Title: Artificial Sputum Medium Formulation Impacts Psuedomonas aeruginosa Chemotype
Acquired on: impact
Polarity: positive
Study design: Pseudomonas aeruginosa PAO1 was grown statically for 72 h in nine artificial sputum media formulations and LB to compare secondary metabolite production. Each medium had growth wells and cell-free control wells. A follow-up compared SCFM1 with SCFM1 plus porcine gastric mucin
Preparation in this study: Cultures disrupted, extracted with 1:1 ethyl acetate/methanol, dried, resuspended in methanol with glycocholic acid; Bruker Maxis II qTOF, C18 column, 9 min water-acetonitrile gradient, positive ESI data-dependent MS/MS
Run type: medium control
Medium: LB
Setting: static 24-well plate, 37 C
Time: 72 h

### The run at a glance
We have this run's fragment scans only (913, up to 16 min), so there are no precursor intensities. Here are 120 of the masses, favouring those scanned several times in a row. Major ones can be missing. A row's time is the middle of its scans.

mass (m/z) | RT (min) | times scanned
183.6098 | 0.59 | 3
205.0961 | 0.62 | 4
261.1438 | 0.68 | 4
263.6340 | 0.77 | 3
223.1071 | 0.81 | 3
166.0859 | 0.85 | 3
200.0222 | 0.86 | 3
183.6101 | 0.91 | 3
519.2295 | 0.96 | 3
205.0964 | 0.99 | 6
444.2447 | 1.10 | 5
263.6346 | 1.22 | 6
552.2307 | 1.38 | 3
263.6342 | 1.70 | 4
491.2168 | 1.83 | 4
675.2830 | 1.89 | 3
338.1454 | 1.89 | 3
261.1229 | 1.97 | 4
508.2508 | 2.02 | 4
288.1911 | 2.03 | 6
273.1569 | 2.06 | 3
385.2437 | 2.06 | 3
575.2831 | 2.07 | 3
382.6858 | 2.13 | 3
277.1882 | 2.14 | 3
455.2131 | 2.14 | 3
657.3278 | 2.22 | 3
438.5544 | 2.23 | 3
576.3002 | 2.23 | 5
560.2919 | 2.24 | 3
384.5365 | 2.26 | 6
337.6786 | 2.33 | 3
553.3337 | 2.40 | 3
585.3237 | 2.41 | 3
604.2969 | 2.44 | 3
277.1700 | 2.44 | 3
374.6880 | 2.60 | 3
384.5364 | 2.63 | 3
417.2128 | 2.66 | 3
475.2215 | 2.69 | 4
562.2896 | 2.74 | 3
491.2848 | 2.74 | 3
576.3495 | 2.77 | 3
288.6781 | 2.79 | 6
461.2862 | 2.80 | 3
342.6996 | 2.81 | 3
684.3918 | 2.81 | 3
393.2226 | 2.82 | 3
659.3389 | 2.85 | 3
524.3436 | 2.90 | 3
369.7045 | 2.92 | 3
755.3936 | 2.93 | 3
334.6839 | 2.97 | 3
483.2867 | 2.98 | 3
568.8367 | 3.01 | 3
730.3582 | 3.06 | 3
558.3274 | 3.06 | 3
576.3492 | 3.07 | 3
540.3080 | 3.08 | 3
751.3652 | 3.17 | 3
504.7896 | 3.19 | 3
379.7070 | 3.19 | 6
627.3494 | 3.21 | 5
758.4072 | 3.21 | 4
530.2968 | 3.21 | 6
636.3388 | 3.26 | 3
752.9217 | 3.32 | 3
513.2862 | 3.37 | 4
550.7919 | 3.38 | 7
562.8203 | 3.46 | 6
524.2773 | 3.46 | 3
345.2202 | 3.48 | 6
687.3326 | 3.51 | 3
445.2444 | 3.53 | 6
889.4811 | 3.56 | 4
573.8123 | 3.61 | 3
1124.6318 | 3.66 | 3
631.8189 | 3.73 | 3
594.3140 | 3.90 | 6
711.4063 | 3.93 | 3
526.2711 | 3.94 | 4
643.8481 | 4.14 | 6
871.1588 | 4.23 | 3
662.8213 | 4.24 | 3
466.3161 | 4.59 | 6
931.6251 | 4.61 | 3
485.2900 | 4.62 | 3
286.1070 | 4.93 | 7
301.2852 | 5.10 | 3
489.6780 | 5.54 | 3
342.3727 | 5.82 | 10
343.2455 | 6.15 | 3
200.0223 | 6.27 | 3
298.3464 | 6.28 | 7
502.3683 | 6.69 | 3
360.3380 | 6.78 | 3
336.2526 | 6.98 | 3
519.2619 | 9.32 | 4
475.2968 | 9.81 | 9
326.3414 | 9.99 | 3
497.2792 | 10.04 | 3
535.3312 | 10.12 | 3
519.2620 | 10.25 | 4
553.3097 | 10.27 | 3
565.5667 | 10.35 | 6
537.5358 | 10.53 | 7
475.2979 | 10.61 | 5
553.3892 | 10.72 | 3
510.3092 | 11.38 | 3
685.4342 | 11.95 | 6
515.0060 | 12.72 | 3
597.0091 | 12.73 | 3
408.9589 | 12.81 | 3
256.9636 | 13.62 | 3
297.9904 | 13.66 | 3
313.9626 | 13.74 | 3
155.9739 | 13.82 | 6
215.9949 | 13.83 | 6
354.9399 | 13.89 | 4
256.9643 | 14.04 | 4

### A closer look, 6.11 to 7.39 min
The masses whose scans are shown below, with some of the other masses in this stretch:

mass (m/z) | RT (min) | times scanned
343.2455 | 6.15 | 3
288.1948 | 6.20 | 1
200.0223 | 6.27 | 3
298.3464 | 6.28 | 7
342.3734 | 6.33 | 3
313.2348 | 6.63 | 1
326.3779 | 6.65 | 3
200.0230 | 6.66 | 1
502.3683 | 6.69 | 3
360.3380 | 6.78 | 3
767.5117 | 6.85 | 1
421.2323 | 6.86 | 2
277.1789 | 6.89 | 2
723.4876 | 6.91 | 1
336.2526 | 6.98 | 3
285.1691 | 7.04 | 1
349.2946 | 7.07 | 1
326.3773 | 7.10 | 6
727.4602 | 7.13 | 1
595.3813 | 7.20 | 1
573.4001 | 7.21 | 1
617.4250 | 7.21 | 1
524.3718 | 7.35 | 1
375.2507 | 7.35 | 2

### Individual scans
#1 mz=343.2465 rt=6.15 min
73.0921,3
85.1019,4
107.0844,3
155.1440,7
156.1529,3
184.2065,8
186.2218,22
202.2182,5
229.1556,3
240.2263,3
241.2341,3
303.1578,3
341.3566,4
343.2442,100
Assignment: Tentative composition C19H35O5+. This spectrum alone may not be enough to confirm it.

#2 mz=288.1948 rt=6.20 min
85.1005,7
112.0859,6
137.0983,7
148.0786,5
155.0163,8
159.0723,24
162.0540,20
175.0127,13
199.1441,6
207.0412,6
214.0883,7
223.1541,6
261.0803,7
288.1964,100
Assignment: Tentative composition C18H26NO2+. A better scan would help confirm this.

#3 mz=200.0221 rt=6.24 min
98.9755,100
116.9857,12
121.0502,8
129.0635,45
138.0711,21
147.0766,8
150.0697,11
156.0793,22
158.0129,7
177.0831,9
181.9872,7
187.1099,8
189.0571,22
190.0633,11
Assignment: Likely inorganic or metal-containing ion. A better scan would help confirm this. Confidence 0.78.

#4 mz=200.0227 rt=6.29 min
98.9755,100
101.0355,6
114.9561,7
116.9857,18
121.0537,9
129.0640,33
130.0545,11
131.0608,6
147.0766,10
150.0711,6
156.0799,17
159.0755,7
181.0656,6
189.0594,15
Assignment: Likely inorganic or metal-containing ion. A better scan would help confirm this. Confidence 0.78.

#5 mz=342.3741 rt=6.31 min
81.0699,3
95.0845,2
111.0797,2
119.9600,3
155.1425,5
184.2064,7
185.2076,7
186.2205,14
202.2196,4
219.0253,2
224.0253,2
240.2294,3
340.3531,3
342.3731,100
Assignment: Tentative composition C22H48NO+. A better scan would help confirm this.

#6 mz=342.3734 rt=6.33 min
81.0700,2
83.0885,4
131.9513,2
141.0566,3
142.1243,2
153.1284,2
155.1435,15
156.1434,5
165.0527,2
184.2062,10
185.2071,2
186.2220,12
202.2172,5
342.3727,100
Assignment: Tentative composition C22H48NO+. A better scan would help confirm this.

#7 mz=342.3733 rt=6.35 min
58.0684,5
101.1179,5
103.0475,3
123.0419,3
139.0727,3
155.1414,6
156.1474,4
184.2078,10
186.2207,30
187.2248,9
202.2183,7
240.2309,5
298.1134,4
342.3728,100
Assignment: Tentative composition C22H48NO+.

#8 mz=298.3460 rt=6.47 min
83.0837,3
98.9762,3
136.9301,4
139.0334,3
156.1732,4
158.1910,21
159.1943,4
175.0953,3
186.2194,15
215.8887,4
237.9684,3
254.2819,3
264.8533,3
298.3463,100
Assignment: Composition C20H44N+; not identified further.

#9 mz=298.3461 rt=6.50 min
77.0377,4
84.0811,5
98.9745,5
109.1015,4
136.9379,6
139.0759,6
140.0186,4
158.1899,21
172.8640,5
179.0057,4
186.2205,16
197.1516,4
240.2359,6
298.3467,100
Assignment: Composition C20H44N+; not identified further.

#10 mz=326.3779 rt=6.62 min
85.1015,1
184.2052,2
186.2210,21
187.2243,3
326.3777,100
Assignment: Likely Didecyl-dimethylammonium, CCCCCCCCCC[N+](C)(C)CCCCCCCCCC or a close isomer (C22H48N, [M]+). Confidence 0.81.
Peak formulas, by exact mass: 326.3777 precursor; 186.2210 C12H28N+; 184.2052 C12H26N+

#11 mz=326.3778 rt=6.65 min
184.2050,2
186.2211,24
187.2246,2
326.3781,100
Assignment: Likely Didecyl-dimethylammonium, CCCCCCCCCC[N+](C)(C)CCCCCCCCCC or a close isomer (C22H48N, [M]+). Confidence 0.81.
Peak formulas, by exact mass: 326.3781 precursor; 186.2211 C12H28N+; 184.2050 C12H26N+

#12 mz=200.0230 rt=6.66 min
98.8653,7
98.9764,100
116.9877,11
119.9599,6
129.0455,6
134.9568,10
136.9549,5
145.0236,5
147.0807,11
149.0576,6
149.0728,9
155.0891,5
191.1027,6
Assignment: Likely inorganic or metal-containing ion. A better scan would help confirm this. Confidence 0.76.

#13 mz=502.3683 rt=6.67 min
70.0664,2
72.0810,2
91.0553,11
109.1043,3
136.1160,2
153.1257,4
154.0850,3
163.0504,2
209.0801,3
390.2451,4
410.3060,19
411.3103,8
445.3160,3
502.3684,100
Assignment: Tentative composition C34H48NO2+. A better scan would help confirm this. Confidence 0.80.
Peak formulas, by exact mass: 502.3684 precursor; 410.3060 C27H40NO2+ (C7H8 lost); 390.2451 C26H32NO2+; 154.0850 C8H12NO2+; 153.1257 C10H17O+; 91.0553 C7H7+; 72.0810 C4H10N+

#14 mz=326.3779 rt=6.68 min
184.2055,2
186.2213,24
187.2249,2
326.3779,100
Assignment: Likely Didecyl-dimethylammonium, CCCCCCCCCC[N+](C)(C)CCCCCCCCCC or a close isomer (C22H48N, [M]+). Confidence 0.81. Likely class: Organonitrogen compounds.
Peak formulas, by exact mass: 326.3779 precursor; 186.2213 C12H28N+; 184.2055 C12H26N+

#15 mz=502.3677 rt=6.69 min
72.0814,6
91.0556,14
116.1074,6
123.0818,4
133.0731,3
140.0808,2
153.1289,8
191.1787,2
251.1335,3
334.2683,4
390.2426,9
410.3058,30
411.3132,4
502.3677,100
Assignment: Tentative composition C34H48NO2+. Confidence 0.57.
Peak formulas, by exact mass: 502.3677 precursor; 410.3058 C27H40NO2+ (C7H8 lost); 390.2426 C26H32NO2+; 191.1787 C14H23+; 116.1074 C6H14NO+; 72.0814 C4H10N+

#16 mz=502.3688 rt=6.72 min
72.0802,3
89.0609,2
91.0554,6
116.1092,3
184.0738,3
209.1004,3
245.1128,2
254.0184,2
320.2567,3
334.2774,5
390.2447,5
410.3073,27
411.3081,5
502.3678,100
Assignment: Tentative composition C34H48NO2+. A better scan would help confirm this. Confidence 0.82.
Peak formulas, by exact mass: 502.3678 precursor; 410.3073 C27H40NO2+ (C7H8 lost); 390.2447 C26H32NO2+; 320.2567 C20H34NO2+; 72.0802 C4H10N+

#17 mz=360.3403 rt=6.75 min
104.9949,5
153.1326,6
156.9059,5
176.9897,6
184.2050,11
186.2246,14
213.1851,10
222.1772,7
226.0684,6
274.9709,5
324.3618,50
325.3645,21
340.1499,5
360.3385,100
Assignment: Losses from the precursor: HCl to 324.3618. Formula: undetermined. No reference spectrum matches.

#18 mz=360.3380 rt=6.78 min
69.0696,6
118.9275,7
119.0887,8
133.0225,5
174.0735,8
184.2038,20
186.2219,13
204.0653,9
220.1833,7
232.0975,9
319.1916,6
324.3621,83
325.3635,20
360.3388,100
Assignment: Tentative composition C22H47ClN+. Confidence 0.60.
Peak formulas, by exact mass: 360.3388 precursor; 324.3621 C22H46N+ (HCl lost); 220.1833 C12H27ClN+; 186.2219 C12H28N+; 69.0696 C5H9+
Ranked candidates: 1-chloro-N-decyl-N-methylundecan-1-amine, CCCCCCCCCCC(Cl)N(C)CCCCCCCCCC as [M+H]+: 16%; chloromethyl-didecyl-methylazanium, CCCCCCCCCC[N+](C)(CCl)CCCCCCCCCC as [M]+: 3%; not listed: 81%

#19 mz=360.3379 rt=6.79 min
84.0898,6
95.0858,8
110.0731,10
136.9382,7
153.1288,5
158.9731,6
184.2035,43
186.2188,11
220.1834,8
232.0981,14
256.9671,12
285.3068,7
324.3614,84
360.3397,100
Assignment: Losses from the precursor: HCl to 324.3614. Low-mass fragments fit 95.0858 C7H11+. Formula: undetermined. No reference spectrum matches.

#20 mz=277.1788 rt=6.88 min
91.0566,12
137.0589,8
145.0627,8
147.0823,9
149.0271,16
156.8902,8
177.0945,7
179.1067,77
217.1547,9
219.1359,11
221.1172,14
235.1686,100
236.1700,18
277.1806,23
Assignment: C17H25O3+; most likely C17H24O3 as [M+H]+. No structure assigned. A better scan would help confirm this. Confidence 0.78.
Peak formulas, by exact mass: 277.1806 precursor; 235.1686 C15H23O2+ (C2H2O lost); 221.1172 C13H17O3+ (C4H8 lost); 219.1359 C14H19O2+ (C3H6O lost); 179.1067 C11H15O2+ (C6H10O lost); 137.0589 C8H9O2+
Ranked candidates for C17H24O3 [M+H]+: C=C1C(C2C(CCC(C)=O)C2(C)C)=CCC1OC(C)=O: 11%; not listed: 89%

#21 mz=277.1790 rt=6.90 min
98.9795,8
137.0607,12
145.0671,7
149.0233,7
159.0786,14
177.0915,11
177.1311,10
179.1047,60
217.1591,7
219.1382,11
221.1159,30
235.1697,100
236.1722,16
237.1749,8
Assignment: C17H25O3+; most likely C17H24O3 as [M+H]+. No structure assigned. Confidence 0.81.
Peak formulas, by exact mass: 235.1697 C15H23O2+ (C2H2O lost); 221.1159 C13H17O3+ (C4H8 lost); 219.1382 C14H19O2+ (C3H6O lost); 217.1591 C15H21O+ (C2H4O2 lost); 177.0915 C11H13O2+; 149.0233 C8H5O3+; 137.0607 C8H9O2+

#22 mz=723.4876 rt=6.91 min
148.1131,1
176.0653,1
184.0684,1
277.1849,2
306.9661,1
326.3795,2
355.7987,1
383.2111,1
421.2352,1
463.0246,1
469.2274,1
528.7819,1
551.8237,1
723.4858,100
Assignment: Tentative composition C39H73NaO8P+. This ion alone may not settle the call.

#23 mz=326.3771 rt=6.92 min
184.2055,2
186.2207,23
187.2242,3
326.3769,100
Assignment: Likely Didecyl-dimethylammonium, CCCCCCCCCC[N+](C)(C)CCCCCCCCCC or a close isomer (C22H48N, [M]+). Confidence 0.81.
Peak formulas, by exact mass: 326.3769 precursor; 186.2207 C12H28N+; 184.2055 C12H26N+

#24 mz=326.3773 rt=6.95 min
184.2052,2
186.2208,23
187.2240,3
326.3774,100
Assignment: Likely Didecyl-dimethylammonium, CCCCCCCCCC[N+](C)(C)CCCCCCCCCC or a close isomer (C22H48N, [M]+). Confidence 0.81. Likely class: Organonitrogen compounds.
Peak formulas, by exact mass: 326.3774 precursor; 186.2208 C12H28N+; 184.2052 C12H26N+

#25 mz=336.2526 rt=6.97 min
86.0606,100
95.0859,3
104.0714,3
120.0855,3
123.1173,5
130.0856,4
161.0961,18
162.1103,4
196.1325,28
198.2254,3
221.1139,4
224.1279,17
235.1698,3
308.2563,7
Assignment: C20H34NO3+; most likely C20H33NO3 as [M+H]+. No structure assigned. Confidence 0.74.
Peak formulas, by exact mass: 308.2563 C19H34NO2+ (CO lost); 224.1279 C12H18NO3+; 196.1325 C11H18NO2+; 161.0961 C11H13O+; 123.1173 C9H15+; 86.0606 C4H8NO+
Ranked candidates for C20H33NO3 [M+H]+: CN(C=O)CCOCCOc1ccc(C(C)(C)CC(C)(C)C)cc1 (in silico): 15%; not listed: 85%

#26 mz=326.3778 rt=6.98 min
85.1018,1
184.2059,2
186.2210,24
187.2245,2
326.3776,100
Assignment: Likely Didecyl-dimethylammonium, CCCCCCCCCC[N+](C)(C)CCCCCCCCCC or a close isomer (C22H48N, [M]+). Confidence 0.81.
Peak formulas, by exact mass: 326.3776 precursor; 186.2210 C12H28N+; 184.2059 C12H26N+

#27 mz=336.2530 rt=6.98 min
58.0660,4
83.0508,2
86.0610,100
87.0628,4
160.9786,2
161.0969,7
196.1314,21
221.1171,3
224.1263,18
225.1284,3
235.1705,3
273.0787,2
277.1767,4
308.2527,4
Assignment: C20H34NO3+; most likely C20H33NO3 as [M+H]+. No structure assigned. Confidence 0.75.
Peak formulas, by exact mass: 224.1263 C12H18NO3+; 196.1314 C11H18NO2+; 161.0969 C11H13O+; 86.0610 C4H8NO+
Ranked candidates for C20H33NO3 [M+H]+: CN(C=O)CCOCCOc1ccc(C(C)(C)CC(C)(C)C)cc1 (in silico): 15%; not listed: 85%

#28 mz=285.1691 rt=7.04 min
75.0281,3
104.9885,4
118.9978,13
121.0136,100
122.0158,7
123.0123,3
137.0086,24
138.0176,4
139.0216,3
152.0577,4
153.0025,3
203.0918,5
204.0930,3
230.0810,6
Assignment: Candidate ion formulas, none certain: C15H25O5+ 0.52. The first would be C15H24O5 as [M+H]+. Under C15H25O5+: fragment formulas: 203.0918 C9H15O5+, 121.0136 C3H5O5+, 118.9978 C3H3O5+. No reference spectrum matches.

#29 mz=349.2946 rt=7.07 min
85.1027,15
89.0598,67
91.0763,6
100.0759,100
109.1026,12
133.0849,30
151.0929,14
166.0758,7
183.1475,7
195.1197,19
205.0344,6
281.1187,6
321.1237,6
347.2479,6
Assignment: Composition C19H41O5+; not identified further. A better scan would help confirm this. Some main peaks are unassigned, so the spectrum may be mixed.

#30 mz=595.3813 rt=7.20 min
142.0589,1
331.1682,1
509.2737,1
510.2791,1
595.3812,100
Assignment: Tentatively CCCCCCCCCc1ccc(OCCOCCOCCOCCOCCOCCOCCOCCO)cc1 or a related isomer (C31H56O9, [M+Na]+). This ion alone may not settle the call. Confidence 0.51.
Peak formulas, by exact mass: 595.3812 precursor; 509.2737 C25H42NaO9+ (C6H14 lost)

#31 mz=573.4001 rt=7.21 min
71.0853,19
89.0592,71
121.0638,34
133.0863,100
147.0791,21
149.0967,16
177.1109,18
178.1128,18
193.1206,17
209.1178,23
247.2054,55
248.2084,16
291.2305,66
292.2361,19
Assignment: Elutes with scan 30, and the two masses fit one molecule, C31H56O9, as [M+Na]+ there and [M+H]+ here. Tentatively CCCCCCCCCc1ccc(OCCOCCOCCOCCOCCOCCOCCOCCO)cc1 or a related isomer (C31H56O9, [M+H]+). Confidence 0.51.
Peak formulas, by exact mass: 291.2305 C19H31O2+; 247.2054 C17H27O+; 209.1178 C12H17O3+; 193.1206 C12H17O2+; 149.0967 C10H13O+; 147.0791 C10H11O+; 121.0638 C8H9O+; 71.0853 C5H11+
Ranked candidates for C31H56O9 [M+H]+: CCCCCCCCCc1ccc(OCCOCCOCCOCCOCCOCCOCCOCCO)cc1: 24%; CCCCCCC(C)(C)c1ccc(OCCOCCOCCOCCOCCOCCOCCOCCO)cc1: 6%; CCC(C)CCC(CC)c1ccc(OCCOCCOCCOCCOCCOCCOCCOCCO)cc1: 3%; not listed: 67%

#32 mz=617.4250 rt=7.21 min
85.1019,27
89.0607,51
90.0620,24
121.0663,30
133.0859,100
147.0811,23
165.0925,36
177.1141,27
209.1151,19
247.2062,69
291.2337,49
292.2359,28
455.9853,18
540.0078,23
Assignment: Tentatively Nonoxynol-9, CCCCCCCCCc1ccc(OCCOCCOCCOCCOCCOCCOCCOCCOCCO)cc1 (C33H60O10, [M+H]+). Confidence 0.58.
Peak formulas, by exact mass: 247.2062 C17H27O+; 209.1151 C12H17O3+; 147.0811 C10H11O+; 133.0859 C6H13O3+; 89.0607 C4H9O2+; 85.1019 C6H13+
Ranked candidates for C33H60O10 [M+H]+: Nonoxynol-9, CCCCCCCCCc1ccc(OCCOCCOCCOCCOCCOCCOCCOCCOCCO)cc1: 58%; not listed: 42%

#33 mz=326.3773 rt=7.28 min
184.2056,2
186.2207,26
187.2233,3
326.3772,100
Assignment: Likely Didecyl-dimethylammonium, CCCCCCCCCC[N+](C)(C)CCCCCCCCCC or a close isomer (C22H48N, [M]+). Confidence 0.81.
Peak formulas, by exact mass: 326.3772 precursor; 186.2207 C12H28N+; 184.2056 C12H26N+

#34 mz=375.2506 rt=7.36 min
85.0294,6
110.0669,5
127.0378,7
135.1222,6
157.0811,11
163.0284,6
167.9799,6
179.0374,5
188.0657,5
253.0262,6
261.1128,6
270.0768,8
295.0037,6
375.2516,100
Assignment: Tentative composition C21H36NaO4+. This ion alone may not settle the call.

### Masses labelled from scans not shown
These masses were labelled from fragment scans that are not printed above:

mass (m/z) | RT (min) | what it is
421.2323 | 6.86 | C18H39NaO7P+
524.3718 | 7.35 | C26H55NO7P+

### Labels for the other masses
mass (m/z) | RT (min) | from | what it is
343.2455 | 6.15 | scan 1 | tentatively C19H35O5+
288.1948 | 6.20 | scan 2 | tentatively C18H26NO2+
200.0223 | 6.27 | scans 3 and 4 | probably an inorganic or metal-containing ion
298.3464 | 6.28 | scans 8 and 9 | probably C20H44N+
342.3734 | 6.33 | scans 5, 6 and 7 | tentatively C22H48NO+
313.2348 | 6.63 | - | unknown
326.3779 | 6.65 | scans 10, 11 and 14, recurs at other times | likely Didecyl-dimethylammonium or an isomer, C22H48N [M]+, usually a lab contaminant (perhaps background, or a peak's tail)
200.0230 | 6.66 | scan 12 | probably an inorganic or metal-containing ion
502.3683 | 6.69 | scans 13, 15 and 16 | tentatively C34H48NO2+
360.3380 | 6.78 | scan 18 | tentatively C22H47ClN+
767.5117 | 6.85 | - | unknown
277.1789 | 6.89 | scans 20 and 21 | probably C17H24O3 [M+H]+
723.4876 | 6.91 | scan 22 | tentatively C39H73NaO8P+
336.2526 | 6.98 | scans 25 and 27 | probably C20H33NO3 [M+H]+
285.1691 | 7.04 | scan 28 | unknown
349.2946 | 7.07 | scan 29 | probably C19H41O5+ (the spectrum may be mixed)
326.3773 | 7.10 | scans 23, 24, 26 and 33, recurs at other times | likely Didecyl-dimethylammonium or an isomer, C22H48N [M]+, usually a lab contaminant (perhaps background, or a peak's tail)
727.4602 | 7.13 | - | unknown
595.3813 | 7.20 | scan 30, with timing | probably [M+Na]+ of the molecule that gives 573.4001 (tentatively CCCCCCCCCc1ccc(OCCOCCOCCOCCOCCOCCOCCOCCO)cc1 or an isomer), usually a lab contaminant
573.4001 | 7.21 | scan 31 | tentatively CCCCCCCCCc1ccc(OCCOCCOCCOCCOCCOCCOCCOCCO)cc1 or an isomer, C31H56O9 [M+H]+, usually a lab contaminant
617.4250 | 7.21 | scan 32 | tentatively Nonoxynol-9, C33H60O10 [M+H]+, usually a lab contaminant
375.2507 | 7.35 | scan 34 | tentatively C21H36NaO4+

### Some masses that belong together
- At 7.21 min, 2 masses probably come from one molecule, tentatively CCCCCCCCCc1ccc(OCCOCCOCCOCCOCCOCCOCCOCCO)cc1 or an isomer (C31H56O9), usually a lab contaminant: 573.4001 [M+H]+ and 595.3813 [M+Na]+.